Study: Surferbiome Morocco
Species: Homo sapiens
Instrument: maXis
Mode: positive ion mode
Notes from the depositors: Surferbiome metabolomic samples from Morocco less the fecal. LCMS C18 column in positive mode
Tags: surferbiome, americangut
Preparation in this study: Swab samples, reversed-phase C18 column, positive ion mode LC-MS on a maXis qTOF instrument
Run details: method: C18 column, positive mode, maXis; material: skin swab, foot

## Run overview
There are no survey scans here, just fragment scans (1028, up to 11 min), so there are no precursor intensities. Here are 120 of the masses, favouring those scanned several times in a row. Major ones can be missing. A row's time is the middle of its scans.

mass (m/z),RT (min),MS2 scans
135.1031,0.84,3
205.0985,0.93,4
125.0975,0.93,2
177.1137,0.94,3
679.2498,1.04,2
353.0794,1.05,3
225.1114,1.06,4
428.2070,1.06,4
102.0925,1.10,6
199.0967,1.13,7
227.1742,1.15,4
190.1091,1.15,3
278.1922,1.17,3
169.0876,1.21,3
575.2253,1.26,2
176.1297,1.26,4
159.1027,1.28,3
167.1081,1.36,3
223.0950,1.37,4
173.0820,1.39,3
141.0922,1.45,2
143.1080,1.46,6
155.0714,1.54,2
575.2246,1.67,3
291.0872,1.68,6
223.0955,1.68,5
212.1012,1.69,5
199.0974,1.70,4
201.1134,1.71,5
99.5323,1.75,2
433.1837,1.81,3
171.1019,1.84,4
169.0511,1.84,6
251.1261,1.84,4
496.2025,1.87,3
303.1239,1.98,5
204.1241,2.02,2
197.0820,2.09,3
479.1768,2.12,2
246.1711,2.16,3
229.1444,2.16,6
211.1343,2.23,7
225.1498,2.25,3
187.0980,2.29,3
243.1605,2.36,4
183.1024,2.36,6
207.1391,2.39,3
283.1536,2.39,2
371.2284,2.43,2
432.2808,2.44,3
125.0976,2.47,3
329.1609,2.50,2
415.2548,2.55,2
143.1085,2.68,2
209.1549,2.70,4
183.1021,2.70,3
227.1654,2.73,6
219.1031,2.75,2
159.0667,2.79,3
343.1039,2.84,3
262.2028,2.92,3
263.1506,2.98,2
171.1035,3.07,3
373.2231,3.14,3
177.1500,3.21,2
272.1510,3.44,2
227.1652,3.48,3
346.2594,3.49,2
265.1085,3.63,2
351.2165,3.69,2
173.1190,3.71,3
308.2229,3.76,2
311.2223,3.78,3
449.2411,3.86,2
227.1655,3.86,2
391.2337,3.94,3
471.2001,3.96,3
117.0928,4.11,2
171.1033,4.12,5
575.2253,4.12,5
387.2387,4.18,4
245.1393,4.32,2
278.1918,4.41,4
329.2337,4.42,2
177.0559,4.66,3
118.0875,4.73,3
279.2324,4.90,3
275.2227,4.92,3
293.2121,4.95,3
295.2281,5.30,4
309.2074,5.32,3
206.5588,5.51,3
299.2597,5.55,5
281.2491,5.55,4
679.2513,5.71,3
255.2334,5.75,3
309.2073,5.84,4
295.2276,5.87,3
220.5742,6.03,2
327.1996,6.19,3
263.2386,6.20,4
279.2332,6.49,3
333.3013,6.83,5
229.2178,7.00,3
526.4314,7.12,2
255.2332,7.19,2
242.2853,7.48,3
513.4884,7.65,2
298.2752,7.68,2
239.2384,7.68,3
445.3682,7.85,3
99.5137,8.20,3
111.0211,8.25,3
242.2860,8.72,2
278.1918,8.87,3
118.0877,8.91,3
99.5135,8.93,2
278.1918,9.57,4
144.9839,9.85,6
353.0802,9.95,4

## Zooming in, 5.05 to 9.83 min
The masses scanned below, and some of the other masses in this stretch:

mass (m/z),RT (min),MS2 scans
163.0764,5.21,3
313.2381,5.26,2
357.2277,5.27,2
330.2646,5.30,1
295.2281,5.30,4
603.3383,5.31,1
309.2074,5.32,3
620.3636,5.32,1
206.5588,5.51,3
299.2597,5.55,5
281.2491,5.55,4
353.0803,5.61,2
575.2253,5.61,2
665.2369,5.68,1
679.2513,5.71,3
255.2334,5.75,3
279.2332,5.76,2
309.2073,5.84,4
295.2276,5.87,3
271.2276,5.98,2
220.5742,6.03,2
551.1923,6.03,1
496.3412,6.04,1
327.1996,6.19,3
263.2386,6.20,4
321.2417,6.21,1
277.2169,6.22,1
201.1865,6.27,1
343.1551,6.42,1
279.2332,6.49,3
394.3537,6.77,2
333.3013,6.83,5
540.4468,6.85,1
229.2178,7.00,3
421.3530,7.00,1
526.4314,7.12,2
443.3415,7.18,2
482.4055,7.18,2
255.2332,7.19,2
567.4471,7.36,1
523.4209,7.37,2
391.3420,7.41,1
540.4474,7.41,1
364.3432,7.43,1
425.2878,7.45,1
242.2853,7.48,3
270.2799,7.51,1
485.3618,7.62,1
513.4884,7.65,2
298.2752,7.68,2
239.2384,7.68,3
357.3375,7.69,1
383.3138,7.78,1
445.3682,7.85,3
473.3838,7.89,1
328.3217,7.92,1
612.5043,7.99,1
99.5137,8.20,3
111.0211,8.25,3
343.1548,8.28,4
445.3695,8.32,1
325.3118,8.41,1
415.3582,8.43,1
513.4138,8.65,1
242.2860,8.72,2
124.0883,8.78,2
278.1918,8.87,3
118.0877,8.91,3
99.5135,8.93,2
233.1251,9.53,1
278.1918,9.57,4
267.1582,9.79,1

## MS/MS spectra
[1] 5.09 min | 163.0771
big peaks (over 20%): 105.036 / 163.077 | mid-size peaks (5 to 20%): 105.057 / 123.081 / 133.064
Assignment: The ion is C10H11O2+. A better scan would help confirm this. Estimated probability 0.92.
Fragment ions:
m/z 105.036 C7H5O+ (loss of C3H6O)
m/z 163.077 precursor
Structure candidates for C10H10O2 [M+H]+, most likely first:
Benzoylacetone, CC(=O)CC(=O)c1ccccc1 33%
Allyl benzoate, C=CCOC(=O)c1ccccc1 14%
none of these 53%

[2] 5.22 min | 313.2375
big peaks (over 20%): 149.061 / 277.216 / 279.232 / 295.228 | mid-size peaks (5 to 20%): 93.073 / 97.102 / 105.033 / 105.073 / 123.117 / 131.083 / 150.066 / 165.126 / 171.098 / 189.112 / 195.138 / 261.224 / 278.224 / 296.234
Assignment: C18H33O4+; most likely C18H32O4 as [M+H]+. No structure assigned. Estimated probability 0.78.
Fragment ions:
m/z 97.102 C7H13+
m/z 105.033 C7H5O+
m/z 123.117 C9H15+
m/z 149.061 C9H9O2+
m/z 189.112 C9H17O4+
m/z 195.138 C12H19O2+
m/z 277.216 C18H29O2+ (loss of 2 H2O)
m/z 295.228 C18H31O3+ (loss of H2O)

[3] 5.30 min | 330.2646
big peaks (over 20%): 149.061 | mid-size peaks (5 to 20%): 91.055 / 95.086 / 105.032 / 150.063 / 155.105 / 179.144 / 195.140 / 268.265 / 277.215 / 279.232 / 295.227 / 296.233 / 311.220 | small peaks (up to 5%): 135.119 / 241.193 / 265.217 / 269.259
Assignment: Appears at about the same time as scan 2, and together they fit one molecule, C18H32O4, as [M+H]+ there and [M+NH4]+ here. That would make the ion C18H36NO4+.
Fragment ions:
m/z 91.055 C7H7+
m/z 95.086 C7H11+
m/z 135.119 C10H15+
m/z 149.061 C9H9O2+
m/z 179.144 C12H19O+
m/z 265.217 C17H29O2+
m/z 268.265 C17H34NO+ (loss of CH2O3)
m/z 295.227 C18H31O3+ (loss of H2O + NH3)

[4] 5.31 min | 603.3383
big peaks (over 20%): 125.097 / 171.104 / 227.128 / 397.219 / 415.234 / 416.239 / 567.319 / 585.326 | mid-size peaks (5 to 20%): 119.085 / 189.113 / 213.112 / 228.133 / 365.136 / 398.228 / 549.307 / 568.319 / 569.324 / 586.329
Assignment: Tentative composition C30H51O12+.
Fragment ions:
m/z 119.085 C9H11+
m/z 125.097 C8H13O+
m/z 171.104 C9H15O3+
m/z 189.113 C9H17O4+
m/z 213.112 C11H17O4+
m/z 227.128 C12H19O4+
m/z 415.234 C21H35O8+
m/z 549.307 C30H45O9+ (loss of 3 H2O)
m/z 567.319 C30H47O10+ (loss of 2 H2O)
m/z 585.326 C30H49O11+ (loss of H2O)

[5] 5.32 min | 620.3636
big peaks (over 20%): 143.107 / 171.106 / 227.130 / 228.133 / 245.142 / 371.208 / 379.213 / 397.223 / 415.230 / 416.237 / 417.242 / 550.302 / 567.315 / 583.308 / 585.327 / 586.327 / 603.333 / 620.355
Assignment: Precursor loses H2O + NH3 to 585.327. Candidate ion formulas, none certain: C37H50NO7+, score 0.18.

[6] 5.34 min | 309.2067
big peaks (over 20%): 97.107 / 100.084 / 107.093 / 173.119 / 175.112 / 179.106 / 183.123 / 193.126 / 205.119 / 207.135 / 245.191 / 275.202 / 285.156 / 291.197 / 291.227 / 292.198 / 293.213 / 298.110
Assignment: The ion is C18H29O4+. A better scan would help confirm this.

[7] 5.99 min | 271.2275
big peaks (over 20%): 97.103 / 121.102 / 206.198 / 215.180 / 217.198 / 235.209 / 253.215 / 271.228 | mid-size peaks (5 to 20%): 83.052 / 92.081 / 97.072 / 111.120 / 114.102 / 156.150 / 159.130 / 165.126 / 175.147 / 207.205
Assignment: Tentative composition C16H31O3+.

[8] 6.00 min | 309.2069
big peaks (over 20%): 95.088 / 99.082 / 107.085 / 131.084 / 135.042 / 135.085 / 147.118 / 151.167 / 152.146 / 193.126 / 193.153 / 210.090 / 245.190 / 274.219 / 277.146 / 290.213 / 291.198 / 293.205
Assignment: Tentative composition C18H29O4+. Some main peaks are unassigned, so the spectrum may be mixed.

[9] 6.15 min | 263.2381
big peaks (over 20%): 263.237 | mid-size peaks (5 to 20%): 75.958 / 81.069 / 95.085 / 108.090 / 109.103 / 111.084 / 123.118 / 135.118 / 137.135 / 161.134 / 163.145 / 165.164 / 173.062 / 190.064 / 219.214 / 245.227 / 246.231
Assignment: The ion is C18H31O+.

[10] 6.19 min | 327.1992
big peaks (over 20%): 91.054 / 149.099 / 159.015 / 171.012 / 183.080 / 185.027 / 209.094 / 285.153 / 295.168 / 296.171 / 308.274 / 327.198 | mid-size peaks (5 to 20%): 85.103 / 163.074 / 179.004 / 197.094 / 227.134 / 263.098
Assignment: Precursor loses C3H6 to 285.153. Low-mass fragments fit 85.103 C6H13+.

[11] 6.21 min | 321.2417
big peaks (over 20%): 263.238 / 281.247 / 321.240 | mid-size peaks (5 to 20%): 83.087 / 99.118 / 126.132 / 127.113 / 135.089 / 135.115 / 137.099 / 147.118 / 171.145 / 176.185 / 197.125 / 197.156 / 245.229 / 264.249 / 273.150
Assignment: Tentative composition C18H34NaO3+. The call may need more than this one scan. Estimated probability 0.69.
Fragment ions:
m/z 83.087 C6H11+
m/z 99.118 C7H15+
m/z 127.113 C8H15O+
m/z 137.099 C9H13O+
m/z 147.118 C11H15+
m/z 197.156 C12H21O2+
m/z 245.229 C18H29+
m/z 321.240 precursor

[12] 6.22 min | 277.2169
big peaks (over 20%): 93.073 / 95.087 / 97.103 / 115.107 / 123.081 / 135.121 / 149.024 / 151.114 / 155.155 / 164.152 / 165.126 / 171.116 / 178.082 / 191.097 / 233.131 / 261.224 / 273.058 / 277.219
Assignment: Tentative composition C18H29O2+. A better scan would help confirm this. Some main peaks are unassigned, so the spectrum may be mixed.

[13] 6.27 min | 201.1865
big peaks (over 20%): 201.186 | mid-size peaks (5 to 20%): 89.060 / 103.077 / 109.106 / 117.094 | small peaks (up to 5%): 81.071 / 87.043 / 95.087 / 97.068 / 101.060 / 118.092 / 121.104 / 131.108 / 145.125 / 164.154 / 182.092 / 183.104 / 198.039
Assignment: Tentative composition C12H25O2+.

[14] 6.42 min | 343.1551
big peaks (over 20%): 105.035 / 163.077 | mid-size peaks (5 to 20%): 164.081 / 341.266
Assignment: Likely Di(propylene glycol) dibenzoate, CC(COCC(C)OC(=O)c1ccccc1)OC(=O)c1ccccc1 or a close isomer (C20H22O5, [M+H]+). Estimated probability 0.84.
Fragment ions:
m/z 105.035 C7H5O+
m/z 163.077 C10H11O2+
Structure candidates for C20H22O5 [M+H]+, most likely first:
Di(propylene glycol) dibenzoate, CC(COCC(C)OC(=O)c1ccccc1)OC(=O)c1ccccc1 40%
2-(2-benzoyloxypropoxy)propyl benzoate, CC(COC(=O)c1ccccc1)OCC(C)OC(=O)c1ccccc1 11%
3-(3-benzoyloxypropoxy)propyl benzoate, O=C(OCCCOCCCOC(=O)c1ccccc1)c1ccccc1 10%
2-(1-benzoyloxypropan-2-yloxy)propyl benzoate, CC(COC(=O)c1ccccc1)OC(C)COC(=O)c1ccccc1 9%
none of these 30%

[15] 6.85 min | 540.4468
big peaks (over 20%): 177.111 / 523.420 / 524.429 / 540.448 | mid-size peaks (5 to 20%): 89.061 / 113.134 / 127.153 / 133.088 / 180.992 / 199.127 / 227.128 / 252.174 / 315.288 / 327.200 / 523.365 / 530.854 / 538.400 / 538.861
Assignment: Precursor loses NH3 to 523.420. Low-mass fragments fit 113.134 C8H17+, 89.061 C4H9O2+. Often a marker: 89.061 (polyethylene glycol unit); isomers are possible.

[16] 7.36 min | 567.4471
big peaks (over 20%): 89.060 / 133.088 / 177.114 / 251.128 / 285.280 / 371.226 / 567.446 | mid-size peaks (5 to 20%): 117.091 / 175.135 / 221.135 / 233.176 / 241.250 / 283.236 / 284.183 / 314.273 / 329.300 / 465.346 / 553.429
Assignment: Tentative composition C30H63O9+. Estimated probability 0.52.
Fragment ions:
m/z 89.060 C4H9O2+
m/z 117.091 C6H13O2+
m/z 133.088 C6H13O3+
m/z 175.135 C9H19O3+
m/z 177.114 C8H17O4+
m/z 221.135 C17H17+
m/z 233.176 C12H25O4+
m/z 251.128 C14H19O4+
m/z 285.280 C18H37O2+
m/z 465.346 C24H49O8+
Structure candidates for C30H62O9 [M+H]+, most likely first:
CCCCCCCCCCCCCCOCCOCCOCCOCCOCCOCCOCCOCCO 45%
none of these 55%

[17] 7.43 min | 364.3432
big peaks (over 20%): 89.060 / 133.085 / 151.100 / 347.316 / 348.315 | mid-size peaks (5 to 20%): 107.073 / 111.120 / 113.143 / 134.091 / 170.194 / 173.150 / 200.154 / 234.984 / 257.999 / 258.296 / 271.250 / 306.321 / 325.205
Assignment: The ion is C20H46NO4+. Estimated probability 0.96. Likely class: Organooxygen compounds. A better scan would help confirm this.
Fragment ions:
m/z 107.073 C4H11O3+
m/z 347.316 C20H43O4+ (loss of NH3)
m/z 348.315 C19H42NO4+ (loss of CH4)

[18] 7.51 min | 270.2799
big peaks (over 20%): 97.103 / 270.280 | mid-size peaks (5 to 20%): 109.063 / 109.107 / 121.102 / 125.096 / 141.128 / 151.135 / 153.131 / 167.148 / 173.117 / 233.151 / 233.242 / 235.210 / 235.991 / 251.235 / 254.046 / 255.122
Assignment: Low-mass fragments fit 97.103 C7H13+.

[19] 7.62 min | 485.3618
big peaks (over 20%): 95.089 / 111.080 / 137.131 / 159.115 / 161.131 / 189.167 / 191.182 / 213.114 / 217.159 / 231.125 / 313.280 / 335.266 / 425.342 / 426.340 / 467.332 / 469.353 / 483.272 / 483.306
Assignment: Tentative composition C31H49O4+. A better scan would help confirm this. Some main peaks are unassigned, so the spectrum may be mixed.

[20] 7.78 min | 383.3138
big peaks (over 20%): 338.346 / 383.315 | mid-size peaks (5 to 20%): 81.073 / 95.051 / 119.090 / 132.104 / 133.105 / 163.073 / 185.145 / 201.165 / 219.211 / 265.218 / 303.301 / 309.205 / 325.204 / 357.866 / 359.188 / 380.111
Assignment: Tentative composition C21H44NaO4+. This ion alone may not settle the call.

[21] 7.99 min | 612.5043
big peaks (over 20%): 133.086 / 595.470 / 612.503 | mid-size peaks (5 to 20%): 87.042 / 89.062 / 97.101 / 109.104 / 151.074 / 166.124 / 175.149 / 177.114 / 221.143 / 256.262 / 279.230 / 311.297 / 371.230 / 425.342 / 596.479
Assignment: Low-mass fragments fit 97.101 C7H13+, 89.062 C4H9O2+. Often a marker: 89.062 (polyethylene glycol unit); isomers are possible.

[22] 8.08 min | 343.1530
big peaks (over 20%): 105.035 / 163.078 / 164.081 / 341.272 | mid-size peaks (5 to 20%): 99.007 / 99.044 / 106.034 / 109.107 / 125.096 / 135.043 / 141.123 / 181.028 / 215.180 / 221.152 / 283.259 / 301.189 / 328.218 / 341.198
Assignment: Likely Di(propylene glycol) dibenzoate, CC(COCC(C)OC(=O)c1ccccc1)OC(=O)c1ccccc1 or a close isomer (C20H22O5, [M+H]+). Estimated probability 0.74.
Fragment ions:
m/z 99.044 C5H7O2+
m/z 105.035 C7H5O+
m/z 125.096 C8H13O+
m/z 163.078 C10H11O2+
Structure candidates for C20H22O5 [M+H]+, most likely first:
Di(propylene glycol) dibenzoate, CC(COCC(C)OC(=O)c1ccccc1)OC(=O)c1ccccc1 43%
2-(2-benzoyloxypropoxy)propyl benzoate, CC(COC(=O)c1ccccc1)OCC(C)OC(=O)c1ccccc1 6%
none of these 51%

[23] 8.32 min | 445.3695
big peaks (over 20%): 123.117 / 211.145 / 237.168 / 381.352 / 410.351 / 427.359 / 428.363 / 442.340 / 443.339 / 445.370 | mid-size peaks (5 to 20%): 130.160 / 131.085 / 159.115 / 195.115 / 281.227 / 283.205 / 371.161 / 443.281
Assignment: Tentative composition C29H49O3+.

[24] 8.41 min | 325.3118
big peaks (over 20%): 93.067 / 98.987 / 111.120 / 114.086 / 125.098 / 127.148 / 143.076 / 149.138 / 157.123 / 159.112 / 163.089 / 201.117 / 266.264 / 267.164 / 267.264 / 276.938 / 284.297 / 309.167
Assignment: Tentative composition C21H41O2+. Some main peaks are unassigned, so the spectrum may be mixed.

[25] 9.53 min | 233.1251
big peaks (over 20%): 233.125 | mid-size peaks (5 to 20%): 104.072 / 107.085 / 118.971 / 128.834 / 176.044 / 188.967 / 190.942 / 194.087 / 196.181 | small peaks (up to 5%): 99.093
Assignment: Low-mass fragments fit 104.072 C4H10NO2+, 99.093 C5H11N2+.

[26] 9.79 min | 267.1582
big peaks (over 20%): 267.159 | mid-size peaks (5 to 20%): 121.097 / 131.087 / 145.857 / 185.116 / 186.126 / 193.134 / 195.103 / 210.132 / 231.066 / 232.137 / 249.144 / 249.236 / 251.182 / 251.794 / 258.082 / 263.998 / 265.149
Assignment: Tentative composition C15H23O4+. The call may need more than this one scan.

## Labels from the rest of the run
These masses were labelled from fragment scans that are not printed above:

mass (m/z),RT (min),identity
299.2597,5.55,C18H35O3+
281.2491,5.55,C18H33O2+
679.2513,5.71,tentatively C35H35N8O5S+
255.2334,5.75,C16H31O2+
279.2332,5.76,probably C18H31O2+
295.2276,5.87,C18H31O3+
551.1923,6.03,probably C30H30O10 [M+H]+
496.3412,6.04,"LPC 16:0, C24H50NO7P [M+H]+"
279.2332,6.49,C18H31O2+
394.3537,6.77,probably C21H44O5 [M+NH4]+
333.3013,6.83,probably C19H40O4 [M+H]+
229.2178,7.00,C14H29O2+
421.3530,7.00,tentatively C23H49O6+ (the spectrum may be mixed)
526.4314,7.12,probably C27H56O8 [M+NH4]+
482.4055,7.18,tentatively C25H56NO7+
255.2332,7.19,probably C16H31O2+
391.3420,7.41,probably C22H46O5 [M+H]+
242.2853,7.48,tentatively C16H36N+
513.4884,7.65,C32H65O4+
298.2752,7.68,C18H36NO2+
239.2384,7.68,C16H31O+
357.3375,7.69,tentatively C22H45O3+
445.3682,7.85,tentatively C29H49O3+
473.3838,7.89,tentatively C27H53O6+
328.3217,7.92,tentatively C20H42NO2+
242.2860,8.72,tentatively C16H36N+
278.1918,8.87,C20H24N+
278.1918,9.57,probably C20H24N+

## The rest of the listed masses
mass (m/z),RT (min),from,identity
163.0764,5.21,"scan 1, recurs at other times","probably C10H11O2+ (perhaps background, or a peak's tail)"
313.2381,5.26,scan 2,probably C18H32O4 [M+H]+
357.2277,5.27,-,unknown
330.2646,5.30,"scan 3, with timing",probably [M+NH4]+ of the molecule that gives 313.2381 (C18H32O4)
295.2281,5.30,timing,probably [M+H-H2O]+ of the molecule that gives 313.2381 (C18H32O4)
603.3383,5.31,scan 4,tentatively C30H51O12+
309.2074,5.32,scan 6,probably C18H29O4+
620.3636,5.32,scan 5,unknown
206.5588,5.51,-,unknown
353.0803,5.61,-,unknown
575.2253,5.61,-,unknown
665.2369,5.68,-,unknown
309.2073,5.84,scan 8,tentatively C18H29O4+ (the spectrum may be mixed)
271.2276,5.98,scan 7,tentatively C16H31O3+
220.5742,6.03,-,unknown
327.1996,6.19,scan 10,unknown
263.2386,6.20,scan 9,probably C18H31O+
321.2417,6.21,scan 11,tentatively C18H34NaO3+
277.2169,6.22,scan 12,tentatively C18H29O2+ (the spectrum may be mixed)
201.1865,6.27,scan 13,tentatively C12H25O2+
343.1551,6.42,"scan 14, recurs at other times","likely Di(propylene glycol) dibenzoate or an isomer, C20H22O5 [M+H]+, usually a lab contaminant (perhaps background, or a peak's tail)"
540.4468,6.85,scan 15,unknown
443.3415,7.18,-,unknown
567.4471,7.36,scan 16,tentatively C30H63O9+
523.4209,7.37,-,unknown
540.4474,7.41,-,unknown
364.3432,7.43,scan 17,probably C20H46NO4+
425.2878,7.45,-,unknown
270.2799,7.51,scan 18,unknown
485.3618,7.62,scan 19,tentatively C31H49O4+ (the spectrum may be mixed)
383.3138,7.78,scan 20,tentatively C21H44NaO4+
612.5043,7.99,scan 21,unknown
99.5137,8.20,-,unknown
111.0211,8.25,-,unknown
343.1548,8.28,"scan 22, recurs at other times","likely Di(propylene glycol) dibenzoate or an isomer, C20H22O5 [M+H]+, usually a lab contaminant (perhaps background, or a peak's tail)"
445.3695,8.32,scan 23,tentatively C29H49O3+
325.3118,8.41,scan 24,tentatively C21H41O2+ (the spectrum may be mixed)
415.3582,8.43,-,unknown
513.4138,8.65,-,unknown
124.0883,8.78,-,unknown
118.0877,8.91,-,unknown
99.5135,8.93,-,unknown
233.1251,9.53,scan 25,unknown
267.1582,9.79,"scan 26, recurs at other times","tentatively C15H23O4+ (perhaps background, or a peak's tail)"

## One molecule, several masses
- At 5.26 min, 3 masses probably come from one molecule, C18H32O4: 313.2381 [M+H]+, 330.2646 [M+NH4]+ and 295.2281 [M+H-H2O]+.